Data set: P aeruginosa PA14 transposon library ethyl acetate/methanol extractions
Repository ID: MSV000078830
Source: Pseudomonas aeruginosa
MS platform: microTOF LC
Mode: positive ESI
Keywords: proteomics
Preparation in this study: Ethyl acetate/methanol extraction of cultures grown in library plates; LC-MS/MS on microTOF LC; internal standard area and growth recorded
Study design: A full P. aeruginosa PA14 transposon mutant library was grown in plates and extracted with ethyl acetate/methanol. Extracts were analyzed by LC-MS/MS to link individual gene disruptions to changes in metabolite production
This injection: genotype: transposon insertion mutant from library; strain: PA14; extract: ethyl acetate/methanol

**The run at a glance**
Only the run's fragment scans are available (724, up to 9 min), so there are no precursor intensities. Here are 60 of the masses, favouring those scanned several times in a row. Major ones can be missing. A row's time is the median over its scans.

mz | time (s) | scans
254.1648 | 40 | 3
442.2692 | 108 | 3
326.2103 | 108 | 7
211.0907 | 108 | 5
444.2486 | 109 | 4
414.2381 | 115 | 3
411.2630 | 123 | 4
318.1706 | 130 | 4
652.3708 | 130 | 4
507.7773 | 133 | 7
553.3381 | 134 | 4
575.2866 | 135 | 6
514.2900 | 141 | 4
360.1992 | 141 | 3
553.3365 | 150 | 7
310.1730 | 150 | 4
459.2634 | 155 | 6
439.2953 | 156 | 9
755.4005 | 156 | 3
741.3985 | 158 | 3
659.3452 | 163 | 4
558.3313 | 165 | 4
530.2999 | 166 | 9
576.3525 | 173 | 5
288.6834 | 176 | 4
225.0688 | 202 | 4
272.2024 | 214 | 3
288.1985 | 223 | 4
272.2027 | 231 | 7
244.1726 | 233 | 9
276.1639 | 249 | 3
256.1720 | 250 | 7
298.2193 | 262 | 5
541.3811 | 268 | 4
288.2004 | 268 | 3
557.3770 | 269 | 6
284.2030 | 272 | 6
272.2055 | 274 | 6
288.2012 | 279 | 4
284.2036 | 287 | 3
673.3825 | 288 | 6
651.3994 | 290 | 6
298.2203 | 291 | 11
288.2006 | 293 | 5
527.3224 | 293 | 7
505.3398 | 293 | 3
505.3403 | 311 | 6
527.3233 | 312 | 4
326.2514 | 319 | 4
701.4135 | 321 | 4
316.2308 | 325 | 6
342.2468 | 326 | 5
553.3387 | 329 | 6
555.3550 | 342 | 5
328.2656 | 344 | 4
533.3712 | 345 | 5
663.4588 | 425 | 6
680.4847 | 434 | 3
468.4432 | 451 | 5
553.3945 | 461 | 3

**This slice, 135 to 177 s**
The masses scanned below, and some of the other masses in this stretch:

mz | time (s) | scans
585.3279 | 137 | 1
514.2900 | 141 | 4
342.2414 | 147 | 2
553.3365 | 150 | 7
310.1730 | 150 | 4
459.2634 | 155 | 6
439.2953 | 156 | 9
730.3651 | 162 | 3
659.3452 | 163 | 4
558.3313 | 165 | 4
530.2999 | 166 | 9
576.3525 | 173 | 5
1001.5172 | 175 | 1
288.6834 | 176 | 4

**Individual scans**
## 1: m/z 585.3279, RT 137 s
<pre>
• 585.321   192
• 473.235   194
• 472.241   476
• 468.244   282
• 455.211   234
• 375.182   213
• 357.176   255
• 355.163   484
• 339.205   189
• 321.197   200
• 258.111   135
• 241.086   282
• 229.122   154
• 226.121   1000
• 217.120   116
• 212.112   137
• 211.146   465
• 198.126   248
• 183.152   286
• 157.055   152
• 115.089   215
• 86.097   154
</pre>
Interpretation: Ion C26H45N6O9+, likely [M+H]+ of C26H44N6O9; structure open.
Annotated peaks:
86.097 C5H12N+
226.121 C15H16NO+
321.197 C21H25N2O+
339.205 C16H27N4O4+
355.163 C15H23N4O6+
455.211 C20H31N4O8+
468.244 C21H34N5O7+
585.321 C26H45N6O9+ (precursor)
Candidates for C26H44N6O9 [M+H]+, with the chance of each:
CCC(C)C(N)C(=O)N1CCCC1C(=O)NC(CCC(N)=O)C(=O)NC(CCC(=O)O)C(=O)NC(C(=O)O)C(C)C (in silico) 0.07
CC(C)CC(N)C(=O)N1CCCC1C(=O)NC(CCC(N)=O)C(=O)NC(CCC(=O)O)C(=O)NC(C(=O)O)C(C)C (in silico) 0.05
something else 0.88

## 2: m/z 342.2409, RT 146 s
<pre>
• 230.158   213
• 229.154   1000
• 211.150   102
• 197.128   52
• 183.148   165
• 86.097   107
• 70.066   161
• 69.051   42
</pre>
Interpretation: diprotin A, CCC(C)C(N)C(=O)N1CCCC1C(=O)NC(C(=O)O)C(C)CC or a close isomer (C17H31N3O4, [M+H]+).
Annotated peaks:
70.066 C4H8N+
86.097 C5H12N+
183.148 C10H19N2O+
197.128 C10H17N2O2+
211.150 C16H19+
229.154 C11H21N2O3+
Candidates for C17H31N3O4 [M+H]+, with the chance of each:
diprotin A, CCC(C)C(N)C(=O)N1CCCC1C(=O)NC(C(=O)O)C(C)CC 0.14
Leu-Pro-Ile, CCC(C)C(NC(=O)C1CCCN1C(=O)C(N)CC(C)C)C(=O)O 0.04
Ile-Pro-Leu, CCC(C)C(N)C(=O)N1CCCC1C(=O)NC(CC(C)C)C(=O)O 0.04
something else 0.78

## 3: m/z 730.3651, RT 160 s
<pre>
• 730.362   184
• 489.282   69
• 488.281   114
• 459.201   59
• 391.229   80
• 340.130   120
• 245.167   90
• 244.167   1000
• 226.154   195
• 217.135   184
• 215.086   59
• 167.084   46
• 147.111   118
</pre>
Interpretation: Ion C35H52N7O8S+, likely [M+H]+ of C35H51N7O8S; structure open.
Annotated peaks:
226.154 C11H20N3O2+
730.362 C35H52N7O8S+ (precursor)
Candidates for C35H51N7O8S [M+H]+, with the chance of each:
CSCCC(NC(=O)C1CCC(=O)N1)C(=O)N1CCCC1C(=O)NC(Cc1ccccc1)C(=O)N1CCCC1C(=O)NC(CCCCN)C(=O)O (in silico) 0.22
something else 0.78

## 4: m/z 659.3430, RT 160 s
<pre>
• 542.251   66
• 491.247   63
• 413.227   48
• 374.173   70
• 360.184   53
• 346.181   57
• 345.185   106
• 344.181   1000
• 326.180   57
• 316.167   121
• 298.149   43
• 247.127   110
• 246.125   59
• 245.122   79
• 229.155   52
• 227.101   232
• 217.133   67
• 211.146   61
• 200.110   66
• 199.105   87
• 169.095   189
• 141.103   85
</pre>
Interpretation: Ion C32H47N6O9+, likely [M+H]+ of C32H46N6O9; structure open.
Annotated peaks:
141.103 C7H13N2O+
199.105 C4H15N4O5+
217.133 C13H17N2O+
229.155 C11H21N2O3+
247.127 C10H19N2O5+
542.251 C28H36N3O8+
Candidates for C32H46N6O9 [M+H]+, with the chance of each:
CC(N)C(=O)N1CCCC1C(=O)NC(Cc1ccccc1)C(=O)N1CCCC1C(=O)NC(CCC(=O)O)C(=O)NC(C(=O)O)C(C)C (in silico) 0.22
something else 0.78

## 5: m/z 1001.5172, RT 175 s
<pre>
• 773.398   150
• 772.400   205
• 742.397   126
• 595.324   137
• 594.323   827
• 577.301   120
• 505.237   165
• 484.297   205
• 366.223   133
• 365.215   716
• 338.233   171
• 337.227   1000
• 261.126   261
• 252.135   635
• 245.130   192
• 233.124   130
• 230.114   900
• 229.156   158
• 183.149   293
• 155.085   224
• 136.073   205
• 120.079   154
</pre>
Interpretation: Ion C50H69N10O12+, likely [M+H]+ of C50H68N10O12; structure open.
Annotated peaks:
120.079 C8H10N+
136.073 C3H10N3O3+
155.085 C12H11+
183.149 C10H19N2O+
229.156 C11H21N2O3+
252.135 C12H18N3O3+
Candidates for C50H68N10O12 [M+H]+, with the chance of each:
CCC(C)C(NC(=O)C1CCCN1C(=O)CNC(=O)C1CCCN1C(=O)C(Cc1ccccc1)NC(=O)C1CCCN1C(=O)C(N)Cc1ccc(O)cc1)C(=O)N1CCCC1C(=O)NC(CC(N)=O)C(=O)O 0.48
something else 0.52

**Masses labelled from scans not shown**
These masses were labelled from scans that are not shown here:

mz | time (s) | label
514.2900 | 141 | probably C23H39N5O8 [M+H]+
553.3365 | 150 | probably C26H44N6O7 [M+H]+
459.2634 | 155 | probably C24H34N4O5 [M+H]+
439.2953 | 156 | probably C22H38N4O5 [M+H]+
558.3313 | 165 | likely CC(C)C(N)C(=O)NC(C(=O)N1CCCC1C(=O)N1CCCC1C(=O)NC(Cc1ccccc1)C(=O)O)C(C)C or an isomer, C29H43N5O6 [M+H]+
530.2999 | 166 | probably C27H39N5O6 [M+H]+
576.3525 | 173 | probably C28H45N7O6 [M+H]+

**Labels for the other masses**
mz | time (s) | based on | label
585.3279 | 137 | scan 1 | probably C26H44N6O9 [M+H]+
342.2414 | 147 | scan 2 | diprotin A or an isomer, C17H31N3O4 [M+H]+
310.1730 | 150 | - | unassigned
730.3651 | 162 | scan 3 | probably C35H51N7O8S [M+H]+
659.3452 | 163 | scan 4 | probably C32H46N6O9 [M+H]+
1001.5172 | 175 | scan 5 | probably C50H68N10O12 [M+H]+
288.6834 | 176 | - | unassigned